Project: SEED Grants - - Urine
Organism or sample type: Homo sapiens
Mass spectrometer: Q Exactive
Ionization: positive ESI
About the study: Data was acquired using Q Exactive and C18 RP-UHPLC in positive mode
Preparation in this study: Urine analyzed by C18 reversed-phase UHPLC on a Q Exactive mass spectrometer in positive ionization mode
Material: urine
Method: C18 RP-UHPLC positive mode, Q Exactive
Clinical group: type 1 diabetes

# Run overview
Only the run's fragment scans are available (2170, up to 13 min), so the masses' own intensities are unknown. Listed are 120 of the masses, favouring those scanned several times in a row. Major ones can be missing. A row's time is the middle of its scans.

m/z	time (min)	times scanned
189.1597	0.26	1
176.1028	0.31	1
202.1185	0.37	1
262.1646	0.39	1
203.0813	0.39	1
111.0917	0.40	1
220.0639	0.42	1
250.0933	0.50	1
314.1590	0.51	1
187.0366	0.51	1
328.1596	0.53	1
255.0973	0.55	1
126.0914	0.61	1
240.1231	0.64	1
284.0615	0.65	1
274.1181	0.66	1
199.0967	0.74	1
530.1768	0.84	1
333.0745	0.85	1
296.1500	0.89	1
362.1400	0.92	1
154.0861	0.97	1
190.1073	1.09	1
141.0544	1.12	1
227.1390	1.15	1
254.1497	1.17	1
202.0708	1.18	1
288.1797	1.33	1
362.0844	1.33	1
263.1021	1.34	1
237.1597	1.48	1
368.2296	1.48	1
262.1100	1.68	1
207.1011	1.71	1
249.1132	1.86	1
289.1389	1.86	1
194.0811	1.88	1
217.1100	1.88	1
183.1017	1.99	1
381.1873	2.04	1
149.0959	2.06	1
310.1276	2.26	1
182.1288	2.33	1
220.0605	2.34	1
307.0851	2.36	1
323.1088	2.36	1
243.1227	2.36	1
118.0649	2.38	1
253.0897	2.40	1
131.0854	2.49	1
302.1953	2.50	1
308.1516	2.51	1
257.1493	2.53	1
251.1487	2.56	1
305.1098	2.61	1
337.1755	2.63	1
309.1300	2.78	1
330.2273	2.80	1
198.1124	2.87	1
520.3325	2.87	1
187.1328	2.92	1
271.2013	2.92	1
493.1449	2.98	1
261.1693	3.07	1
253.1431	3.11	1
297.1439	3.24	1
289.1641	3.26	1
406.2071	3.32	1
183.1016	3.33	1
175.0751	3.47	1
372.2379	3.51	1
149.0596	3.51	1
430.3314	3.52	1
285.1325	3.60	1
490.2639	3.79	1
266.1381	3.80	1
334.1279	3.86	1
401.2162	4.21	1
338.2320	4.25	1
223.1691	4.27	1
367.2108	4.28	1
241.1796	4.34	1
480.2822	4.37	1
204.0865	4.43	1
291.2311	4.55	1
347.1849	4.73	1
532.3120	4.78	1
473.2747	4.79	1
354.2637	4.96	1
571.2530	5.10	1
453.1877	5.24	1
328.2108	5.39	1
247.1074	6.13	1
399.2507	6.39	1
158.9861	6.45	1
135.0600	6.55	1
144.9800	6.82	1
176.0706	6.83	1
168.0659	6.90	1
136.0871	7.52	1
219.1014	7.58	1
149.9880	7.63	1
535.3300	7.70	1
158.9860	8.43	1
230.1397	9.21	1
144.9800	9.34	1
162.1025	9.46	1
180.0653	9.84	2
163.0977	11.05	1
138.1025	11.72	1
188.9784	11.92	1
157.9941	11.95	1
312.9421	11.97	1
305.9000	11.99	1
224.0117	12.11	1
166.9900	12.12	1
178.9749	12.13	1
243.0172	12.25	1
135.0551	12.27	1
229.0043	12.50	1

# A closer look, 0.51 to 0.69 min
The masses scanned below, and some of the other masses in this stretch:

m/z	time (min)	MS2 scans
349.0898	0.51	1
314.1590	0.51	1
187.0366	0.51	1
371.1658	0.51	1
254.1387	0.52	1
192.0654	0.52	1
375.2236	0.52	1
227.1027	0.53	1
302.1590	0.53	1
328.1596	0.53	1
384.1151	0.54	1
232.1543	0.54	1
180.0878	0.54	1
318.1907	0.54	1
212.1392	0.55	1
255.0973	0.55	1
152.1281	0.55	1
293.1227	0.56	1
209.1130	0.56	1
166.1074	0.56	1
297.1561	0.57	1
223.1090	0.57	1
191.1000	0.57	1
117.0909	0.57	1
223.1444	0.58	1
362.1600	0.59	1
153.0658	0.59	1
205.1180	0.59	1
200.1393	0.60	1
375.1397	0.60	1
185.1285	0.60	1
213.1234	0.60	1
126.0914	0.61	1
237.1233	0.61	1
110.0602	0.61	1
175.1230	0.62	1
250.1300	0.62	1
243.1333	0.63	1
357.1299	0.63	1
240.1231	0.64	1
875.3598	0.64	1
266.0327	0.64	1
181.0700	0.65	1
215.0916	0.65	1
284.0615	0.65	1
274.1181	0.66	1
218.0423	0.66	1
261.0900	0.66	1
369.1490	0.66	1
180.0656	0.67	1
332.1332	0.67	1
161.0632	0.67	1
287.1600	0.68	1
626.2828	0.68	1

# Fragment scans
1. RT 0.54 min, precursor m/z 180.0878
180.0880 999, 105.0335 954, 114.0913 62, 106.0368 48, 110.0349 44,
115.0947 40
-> C7H10N5O+; most likely C7H9N5O as [M+H]+. No structure assigned.

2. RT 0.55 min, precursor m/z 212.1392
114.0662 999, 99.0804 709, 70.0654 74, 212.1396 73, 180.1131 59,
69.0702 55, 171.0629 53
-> The ion is C10H18N3O2+.
Peak formulas, by exact mass:
69.0702: C5H9+ loss of C5H9N3O2
70.0654: C4H8N+ loss of C6H10N2O2
99.0804: C6H11O+ loss of C4H7N3O
114.0662: C4H8N3O+ loss of C6H10O
180.1131: C9H14N3O+ loss of CH4O
212.1396: C10H18N3O2+ precursor

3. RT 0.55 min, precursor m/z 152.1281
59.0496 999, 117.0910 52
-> C6H18NO3+; most likely C6H14O3 as [M+NH4]+. No structure assigned. Likely class: Organooxygen compounds.
Candidates for C6H14O3 [M+NH4]+, with the chance of each:
poly(propylene glycol) macromolecule, CC(O)COC(C)CO, p=12%
1,1'-oxydi-2-propanol, CC(O)COCC(C)O, p=12%
3-(3-hydroxypropoxy)propan-1-ol, OCCCOCCCO, p=4%
something else, p=72%
Peak formulas, by exact mass:
59.0496: C3H7O+
117.0910: C6H13O2+ loss of H2O + NH3

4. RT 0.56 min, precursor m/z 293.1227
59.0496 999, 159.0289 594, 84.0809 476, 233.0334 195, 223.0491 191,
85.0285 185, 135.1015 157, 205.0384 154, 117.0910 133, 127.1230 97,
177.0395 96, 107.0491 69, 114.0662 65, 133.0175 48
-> Mass differences fit C6H8O6 to 117.0910. By mass alone: 135.1015 C6H15O3+, 127.1230 C7H15N2+, 85.0285 C4H5O2+, 84.0809 C5H10N+, 59.0496 C3H7O+.

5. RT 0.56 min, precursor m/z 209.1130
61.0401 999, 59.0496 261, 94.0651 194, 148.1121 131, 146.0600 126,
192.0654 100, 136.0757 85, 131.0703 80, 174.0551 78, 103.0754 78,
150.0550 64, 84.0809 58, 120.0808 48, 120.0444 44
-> By mass alone: 131.0703 C6H11O3+, 103.0754 C5H11O2+, 59.0496 C3H7O+. Tentative formulas, best first: C7H17N2O5+ 0.17.

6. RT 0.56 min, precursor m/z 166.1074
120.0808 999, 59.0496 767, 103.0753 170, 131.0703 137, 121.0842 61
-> C6H16NO4+; most likely C6H12O4 as [M+NH4]+. No structure assigned.
Peak formulas, by exact mass:
59.0496: C3H7O+ loss of C3H9NO3
103.0753: C5H11O2+ loss of CH5NO2
131.0703: C6H11O3+ loss of H2O + NH3

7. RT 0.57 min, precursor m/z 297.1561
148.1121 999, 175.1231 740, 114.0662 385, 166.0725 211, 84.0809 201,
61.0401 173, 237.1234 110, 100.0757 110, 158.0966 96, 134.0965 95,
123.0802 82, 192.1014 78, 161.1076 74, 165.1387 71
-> By mass alone: 165.1387 C10H17N2+, 161.1076 C10H13N2+, 158.0966 C11H12N+, 148.1121 C10H14N+, 134.0965 C9H12N+, 84.0809 C5H10N+. Tentative formulas, best first: C13H21N4O4+ 0.17.

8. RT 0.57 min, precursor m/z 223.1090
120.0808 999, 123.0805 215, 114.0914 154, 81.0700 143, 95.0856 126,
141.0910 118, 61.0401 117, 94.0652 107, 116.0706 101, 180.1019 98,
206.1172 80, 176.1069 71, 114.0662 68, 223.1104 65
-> C11H15N2O3+; most likely C11H14N2O3 as [M+H]+. No structure assigned.
Peak formulas, by exact mass:
81.0700: C6H9+ loss of C5H6N2O3
94.0652: C6H8N+ loss of C5H7NO3
95.0856: C7H11+ loss of C4H4N2O3
114.0914: C6H12NO+ loss of C5H3NO2
116.0706: C5H10NO2+ loss of C6H5NO
120.0808: C8H10N+ loss of C3H5NO3
123.0805: C8H11O+ loss of C3H4N2O2
141.0910: C8H13O2+ loss of C3H2N2O
180.1019: C10H14NO2+ loss of HNCO

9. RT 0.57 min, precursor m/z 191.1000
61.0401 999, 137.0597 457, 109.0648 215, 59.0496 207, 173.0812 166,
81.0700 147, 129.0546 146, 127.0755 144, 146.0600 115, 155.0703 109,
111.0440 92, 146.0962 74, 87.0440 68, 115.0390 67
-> No annotation.

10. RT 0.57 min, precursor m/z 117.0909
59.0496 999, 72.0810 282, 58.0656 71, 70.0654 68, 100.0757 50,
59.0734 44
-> Elutes with scan 3, and the two masses fit one molecule, C6H14O3, as [M+NH4]+ there and [M+H-H2O]+ here. That would make the ion C6H13O2+.
Peak formulas, by exact mass:
59.0496: C3H7O+ loss of C3H6O

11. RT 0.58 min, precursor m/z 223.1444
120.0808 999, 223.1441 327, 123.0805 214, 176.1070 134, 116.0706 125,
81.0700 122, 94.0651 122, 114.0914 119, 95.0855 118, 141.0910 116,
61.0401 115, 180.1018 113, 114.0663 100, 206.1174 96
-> Ion formula probably C12H19N2O2+. This scan alone may not settle the call.
Peak formulas, by exact mass:
81.0700: C6H9+ loss of C6H10N2O2
94.0651: C6H8N+ loss of C6H11NO2
95.0855: C7H11+ loss of C5H8N2O2
114.0914: C6H12NO+ loss of C6H7NO
116.0706: C5H10NO2+ loss of C7H9N
120.0808: C8H10N+ loss of C4H9NO2
123.0805: C8H11O+ loss of C4H8N2O
141.0910: C8H13O2+ loss of C4H6N2
176.1070: C11H14NO+ loss of CH5NO
180.1018: C10H14NO2+ loss of C2H5N
206.1174: C12H16NO2+ loss of NH3
223.1441: C12H19N2O2+ precursor

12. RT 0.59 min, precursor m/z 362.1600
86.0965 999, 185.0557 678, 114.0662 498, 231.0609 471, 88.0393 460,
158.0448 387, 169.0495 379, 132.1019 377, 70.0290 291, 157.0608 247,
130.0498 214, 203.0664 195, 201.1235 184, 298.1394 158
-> By mass alone: 157.0608 C6H9N2O3+, 130.0498 C5H8NO3+, 88.0393 C3H6NO2+, 86.0965 C5H12N+, 70.0290 C3H4NO+.

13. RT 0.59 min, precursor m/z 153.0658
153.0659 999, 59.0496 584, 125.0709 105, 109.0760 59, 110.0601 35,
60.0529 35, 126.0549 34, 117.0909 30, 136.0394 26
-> Tentatively N1-Methyl-2-pyridone-5-carboxamide, Cn1cc(C(N)=O)ccc1=O (C7H8N2O2, [M+H]+). Likely class: Pyridines and derivatives.
Candidates for C7H8N2O2 [M+H]+, with the chance of each:
N1-Methyl-2-pyridone-5-carboxamide, Cn1cc(C(N)=O)ccc1=O, p=59%
something else, p=41%
Peak formulas, by exact mass:
59.0496: C3H7O+ loss of C4H2N2O
109.0760: C6H9N2+ loss of CO2
110.0601: C6H8NO+ loss of HNCO
125.0709: C6H9N2O+ loss of CO
126.0549: C6H8NO2+ loss of HCN
136.0394: C7H6NO2+ loss of NH3
153.0659: C7H9N2O2+ precursor

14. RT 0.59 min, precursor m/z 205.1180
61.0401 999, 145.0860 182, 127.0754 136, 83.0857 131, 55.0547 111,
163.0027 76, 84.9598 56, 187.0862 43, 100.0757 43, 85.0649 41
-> C8H17N2O4+; most likely C8H16N2O4 as [M+H]+. No structure assigned.
Peak formulas, by exact mass:
55.0547: C4H7+ loss of C4H10N2O4
83.0857: C6H11+ loss of C2H6N2O4
85.0649: C5H9O+ loss of C3H8N2O3
100.0757: C5H10NO+ loss of C3H7NO3
127.0754: C7H11O2+ loss of CH6N2O2
145.0860: C7H13O3+ loss of CH4N2O

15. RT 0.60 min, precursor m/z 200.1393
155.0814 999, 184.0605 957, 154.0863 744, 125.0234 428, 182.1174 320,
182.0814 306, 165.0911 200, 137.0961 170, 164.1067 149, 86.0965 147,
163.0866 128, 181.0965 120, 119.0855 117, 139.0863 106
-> Ion formula probably C9H18N3O2+.

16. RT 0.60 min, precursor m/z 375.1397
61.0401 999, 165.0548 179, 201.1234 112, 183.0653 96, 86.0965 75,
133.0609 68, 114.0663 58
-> Tentative formulas, best first: C15H23N2O9+ 0.68. If right, neutral C15H22N2O9, [M+H]+. If C15H23N2O9+: fragments: 201.1234 C9H17N2O3+, 183.0653 C9H11O4+, 165.0548 C9H9O3+, 133.0609 C4H9N2O3+, 86.0965 C5H12N+.

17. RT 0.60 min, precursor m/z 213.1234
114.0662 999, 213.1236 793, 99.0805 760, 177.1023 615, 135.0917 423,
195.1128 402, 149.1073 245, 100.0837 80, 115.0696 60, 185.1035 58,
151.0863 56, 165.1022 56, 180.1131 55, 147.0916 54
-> C10H17N2O3+; most likely C10H16N2O3 as [M+H]+. No structure assigned. Likely class: Diazines.
Peak formulas, by exact mass:
99.0805: C6H11O+ loss of C4H6N2O2
135.0917: C8H11N2+ loss of C2H6O3
147.0916: C9H11N2+
149.1073: C9H13N2+ loss of CH2O2 + H2O
151.0863: C8H11N2O+ loss of C2H6O2
165.1022: C9H13N2O+ loss of CH4O2
177.1023: C10H13N2O+ loss of 2 H2O
195.1128: C10H15N2O2+ loss of H2O
213.1236: C10H17N2O3+ precursor

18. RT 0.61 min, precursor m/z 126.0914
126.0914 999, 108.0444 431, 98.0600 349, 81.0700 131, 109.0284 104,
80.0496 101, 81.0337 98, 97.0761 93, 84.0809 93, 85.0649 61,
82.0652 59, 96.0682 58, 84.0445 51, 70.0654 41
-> The ion is C7H12NO+. May be an in-source fragment.
Peak formulas, by exact mass:
70.0654: C4H8N+ loss of C3H4O
80.0496: C5H6N+ loss of C2H6O
81.0337: C5H5O+ loss of C2H7N
81.0700: C6H9+ loss of CH3NO
82.0652: C5H8N+ loss of C2H4O
84.0445: C4H6NO+ loss of C3H6
84.0809: C5H10N+ loss of C2H2O
85.0649: C5H9O+ loss of C2H3N
98.0600: C5H8NO+ loss of C2H4
126.0914: C7H12NO+ precursor

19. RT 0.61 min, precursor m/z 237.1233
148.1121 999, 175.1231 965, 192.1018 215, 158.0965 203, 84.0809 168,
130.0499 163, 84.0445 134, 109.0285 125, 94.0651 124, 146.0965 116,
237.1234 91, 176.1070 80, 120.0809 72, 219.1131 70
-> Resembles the [M+H]+ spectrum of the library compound (CCC=CC=CC(=O)NC(CCC(N)=O)C(=O)O, m/z 255.1339); the precursor differs by -H2O. 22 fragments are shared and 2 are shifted. That gives C12H17N2O3+. Treat the relationship as a lead only.
Peak formulas, by exact mass:
84.0445: C4H6NO+ loss of C8H11NO2
84.0809: C5H10N+ loss of C7H7NO3
94.0651: C6H8N+ loss of C6H9NO3
109.0285: C6H5O2+ loss of C6H12N2O
120.0809: C8H10N+ loss of C4H7NO3
130.0499: C5H8NO3+ loss of C7H9N
148.1121: C10H14N+ loss of C2H3NO3
158.0965: C11H12N+ loss of CH5NO3
175.1231: C11H15N2+ loss of CH2O3
176.1070: C11H14NO+ loss of CH3NO2
192.1018: C11H14NO2+ loss of CH3NO
219.1131: C12H15N2O2+ loss of H2O
237.1234: C12H17N2O3+ precursor

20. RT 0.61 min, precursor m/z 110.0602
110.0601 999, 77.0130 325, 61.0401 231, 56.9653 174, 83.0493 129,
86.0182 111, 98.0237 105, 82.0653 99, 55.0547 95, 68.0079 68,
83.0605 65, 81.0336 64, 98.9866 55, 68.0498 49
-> Ion formula probably C6H8NO+.

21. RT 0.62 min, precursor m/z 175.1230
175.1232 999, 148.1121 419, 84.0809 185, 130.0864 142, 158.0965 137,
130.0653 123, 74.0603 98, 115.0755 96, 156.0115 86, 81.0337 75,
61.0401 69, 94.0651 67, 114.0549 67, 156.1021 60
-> The ion is C11H15N2+. May be an in-source fragment.
Peak formulas, by exact mass:
84.0809: C5H10N+ loss of C6H5N
94.0651: C6H8N+ loss of C5H7N
130.0653: C9H8N+ loss of C2H7N
148.1121: C10H14N+ loss of HCN
158.0965: C11H12N+ loss of NH3
175.1232: C11H15N2+ precursor

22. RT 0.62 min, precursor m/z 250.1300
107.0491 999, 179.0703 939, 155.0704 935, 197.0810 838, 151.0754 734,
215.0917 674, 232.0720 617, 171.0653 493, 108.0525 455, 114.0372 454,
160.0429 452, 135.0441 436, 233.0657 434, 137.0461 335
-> C10H20NO6+; most likely C10H16O6 as [M+NH4]+. No structure assigned.
Peak formulas, by exact mass:
107.0491: C7H7O+
135.0441: C8H7O2+
151.0754: C9H11O2+
155.0704: C8H11O3+
171.0653: C8H11O4+
179.0703: C10H11O3+
197.0810: C10H13O4+ loss of 2 H2O + NH3
215.0917: C10H15O5+ loss of H2O + NH3

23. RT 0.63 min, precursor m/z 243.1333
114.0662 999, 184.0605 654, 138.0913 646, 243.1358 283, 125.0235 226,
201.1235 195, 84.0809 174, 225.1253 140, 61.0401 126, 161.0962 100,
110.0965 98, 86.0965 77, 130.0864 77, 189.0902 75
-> C11H19N2O4+; most likely C11H18N2O4 as [M+H]+. No structure assigned. Likely class: Carboxylic acids and derivatives.
Candidates for C11H18N2O4 [M+H]+, with the chance of each:
Naepl, CC(=O)NC(CCCCNC=CC=O)C(=O)O, p=43%
something else, p=57%
Peak formulas, by exact mass:
84.0809: C5H10N+ loss of C6H9NO4
86.0965: C5H12N+ loss of C6H7NO4
110.0965: C7H12N+ loss of C4H7NO4
125.0235: C6H5O3+ loss of C5H14N2O
130.0864: C6H12NO2+ loss of C5H7NO2
138.0913: C8H12NO+ loss of C3H7NO3
184.0605: C8H10NO4+ loss of C3H9N
201.1235: C9H17N2O3+ loss of C2H2O
243.1358: C11H19N2O4+ precursor

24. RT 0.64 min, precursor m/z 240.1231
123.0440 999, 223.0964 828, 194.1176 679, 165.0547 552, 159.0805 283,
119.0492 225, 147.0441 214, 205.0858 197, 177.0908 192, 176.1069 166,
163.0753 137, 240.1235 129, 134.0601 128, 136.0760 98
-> The ion is C12H18NO4+. Likely class: Carboxylic acids and derivatives.
Peak formulas, by exact mass:
119.0492: C8H7O+ loss of C4H11NO3
123.0440: C7H7O2+ loss of C5H11NO2
134.0601: C8H8NO+ loss of C4H10O3
136.0760: C8H10NO+ loss of C4H8O3
147.0441: C9H7O2+
159.0805: C11H11O+
163.0753: C10H11O2+ loss of C2H7NO2
165.0547: C9H9O3+ loss of C3H9NO
176.1069: C11H14NO+ loss of CH2O2 + H2O
177.0908: C11H13O2+ loss of CH5NO2
194.1176: C11H16NO2+ loss of CH2O2
205.0858: C12H13O3+ loss of H2O + NH3
223.0964: C12H15O4+ loss of NH3
240.1235: C12H18NO4+ precursor

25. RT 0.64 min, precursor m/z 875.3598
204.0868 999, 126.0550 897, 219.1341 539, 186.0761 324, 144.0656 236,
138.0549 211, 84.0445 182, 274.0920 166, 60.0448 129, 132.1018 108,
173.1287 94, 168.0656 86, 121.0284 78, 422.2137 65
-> Ion formula probably C34H59N4O22+.
Peak formulas, by exact mass:
60.0448: C2H6NO+
84.0445: C4H6NO+
121.0284: C7H5O2+
126.0550: C6H8NO2+
132.1018: C6H14NO2+
138.0549: C7H8NO2+
144.0656: C6H10NO3+
168.0656: C8H10NO3+
173.1287: C8H17N2O2+
186.0761: C8H12NO4+
204.0868: C8H14NO5+
219.1341: C9H19N2O4+
274.0920: C11H16NO7+

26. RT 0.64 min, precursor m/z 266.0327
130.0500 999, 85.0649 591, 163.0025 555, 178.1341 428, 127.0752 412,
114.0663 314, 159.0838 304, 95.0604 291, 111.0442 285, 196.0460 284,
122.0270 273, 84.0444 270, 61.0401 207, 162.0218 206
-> Ion formula probably C8H12NO7S+.
Peak formulas, by exact mass:
84.0444: C4H6NO+ loss of C4H6O6S
85.0649: C5H9O+ loss of C3H3NO6S
111.0442: C6H7O2+ loss of C2H5NO5S
122.0270: C3H8NO2S+ loss of C5H4O5
127.0752: C7H11O2+ loss of CHNO5S
130.0500: C5H8NO3+ loss of C3H4O4S
162.0218: C5H8NO3S+ loss of C3H4O4
196.0460: C5H10NO7+ loss of C3H2S

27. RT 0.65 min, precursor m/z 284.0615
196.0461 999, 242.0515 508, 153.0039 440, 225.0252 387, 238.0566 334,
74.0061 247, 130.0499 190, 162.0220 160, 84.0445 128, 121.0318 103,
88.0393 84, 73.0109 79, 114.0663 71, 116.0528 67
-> C9H18NO5S2+; most likely C9H17NO5S2 as [M+H]+. No structure assigned. Likely class: Carboxylic acids and derivatives.
Candidates for C9H17NO5S2 [M+H]+, with the chance of each:
CC(=O)NC(CSCCCS(C)(=O)=O)C(=O)O (in silico), p=13%
2-acetamido-3-(2-ethylsulfonylethylsulfanyl)propanoic acid, CCS(=O)(=O)CCSCC(NC(C)=O)C(=O)O, p=6%
something else, p=81%
Peak formulas, by exact mass:
73.0109: C3H5S+
74.0061: C2H4NS+
84.0445: C4H6NO+
88.0393: C3H6NO2+ loss of C6H12O3S2
116.0528: C5H10NS+ loss of C4H8O5S
121.0318: C4H9O2S+ loss of C5H9NO3S
130.0499: C5H8NO3+ loss of C4H10O2S2
153.0039: C4H9O2S2+ loss of C5H9NO3
162.0220: C5H8NO3S+ loss of C4H10O2S
196.0461: C6H14NO2S2+ loss of C3H4O3
225.0252: C7H13O4S2+ loss of C2H5NO
238.0566: C8H16NO3S2+ loss of CH2O2
242.0515: C7H16NO4S2+ loss of C2H2O

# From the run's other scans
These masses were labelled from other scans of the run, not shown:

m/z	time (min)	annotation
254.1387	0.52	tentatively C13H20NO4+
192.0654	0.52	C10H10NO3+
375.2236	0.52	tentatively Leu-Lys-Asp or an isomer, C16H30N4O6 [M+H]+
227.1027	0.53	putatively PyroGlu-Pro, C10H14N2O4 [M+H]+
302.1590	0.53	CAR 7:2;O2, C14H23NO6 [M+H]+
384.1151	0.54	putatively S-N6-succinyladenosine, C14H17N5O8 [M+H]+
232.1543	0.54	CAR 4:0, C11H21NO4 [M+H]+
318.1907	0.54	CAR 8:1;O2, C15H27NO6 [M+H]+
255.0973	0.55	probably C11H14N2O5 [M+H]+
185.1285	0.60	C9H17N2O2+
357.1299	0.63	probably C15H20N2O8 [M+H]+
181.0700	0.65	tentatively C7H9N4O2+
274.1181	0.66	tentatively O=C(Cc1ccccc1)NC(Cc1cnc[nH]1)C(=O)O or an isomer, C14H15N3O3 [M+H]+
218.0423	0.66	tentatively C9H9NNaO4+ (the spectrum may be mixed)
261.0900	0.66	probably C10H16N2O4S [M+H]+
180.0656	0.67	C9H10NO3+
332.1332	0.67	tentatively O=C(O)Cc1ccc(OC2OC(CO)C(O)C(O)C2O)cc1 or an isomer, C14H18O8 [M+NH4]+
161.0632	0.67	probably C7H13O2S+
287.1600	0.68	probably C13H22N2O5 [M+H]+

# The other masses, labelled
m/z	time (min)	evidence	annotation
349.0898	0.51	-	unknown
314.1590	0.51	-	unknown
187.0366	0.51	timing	probably [M+K]+ of the molecule that gives 166.1074 (C6H12O4)
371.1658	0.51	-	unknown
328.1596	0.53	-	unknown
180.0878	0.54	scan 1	probably C7H9N5O [M+H]+
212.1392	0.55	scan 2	C10H18N3O2+
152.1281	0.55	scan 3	probably C6H14O3 [M+NH4]+
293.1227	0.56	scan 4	unknown
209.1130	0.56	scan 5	unknown
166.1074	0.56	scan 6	probably C6H12O4 [M+NH4]+
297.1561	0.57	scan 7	unknown
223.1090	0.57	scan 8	probably C11H14N2O3 [M+H]+
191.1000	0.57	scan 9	unknown
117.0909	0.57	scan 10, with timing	probably [M+H-H2O]+ of the molecule that gives 152.1281 (C6H14O3)
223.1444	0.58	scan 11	tentatively C12H19N2O2+
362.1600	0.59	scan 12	unknown
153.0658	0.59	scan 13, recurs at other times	tentatively N1-Methyl-2-pyridone-5-carboxamide, C7H8N2O2 [M+H]+ (perhaps background, or a peak's tail)
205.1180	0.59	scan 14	probably C8H16N2O4 [M+H]+
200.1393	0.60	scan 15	tentatively C9H18N3O2+
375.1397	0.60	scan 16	unknown
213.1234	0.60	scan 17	probably C10H16N2O3 [M+H]+
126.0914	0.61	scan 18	C7H12NO+
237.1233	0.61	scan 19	C12H17N2O3+
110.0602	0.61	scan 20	tentatively C6H8NO+
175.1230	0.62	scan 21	C11H15N2+
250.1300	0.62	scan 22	probably C10H16O6 [M+NH4]+
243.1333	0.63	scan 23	probably C11H18N2O4 [M+H]+
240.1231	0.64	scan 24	C12H18NO4+
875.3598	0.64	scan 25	tentatively C34H59N4O22+
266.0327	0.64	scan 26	tentatively C8H12NO7S+
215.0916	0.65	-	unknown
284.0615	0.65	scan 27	probably C9H17NO5S2 [M+H]+
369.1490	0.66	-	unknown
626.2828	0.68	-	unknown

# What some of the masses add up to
- At 0.55 min, 2 masses probably come from one molecule, C6H14O3: 152.1281 [M+NH4]+ and 117.0909 [M+H-H2O]+.
- At 0.56 min, 2 masses probably come from one molecule, C6H12O4: 166.1074 [M+NH4]+ and 187.0366 [M+K]+.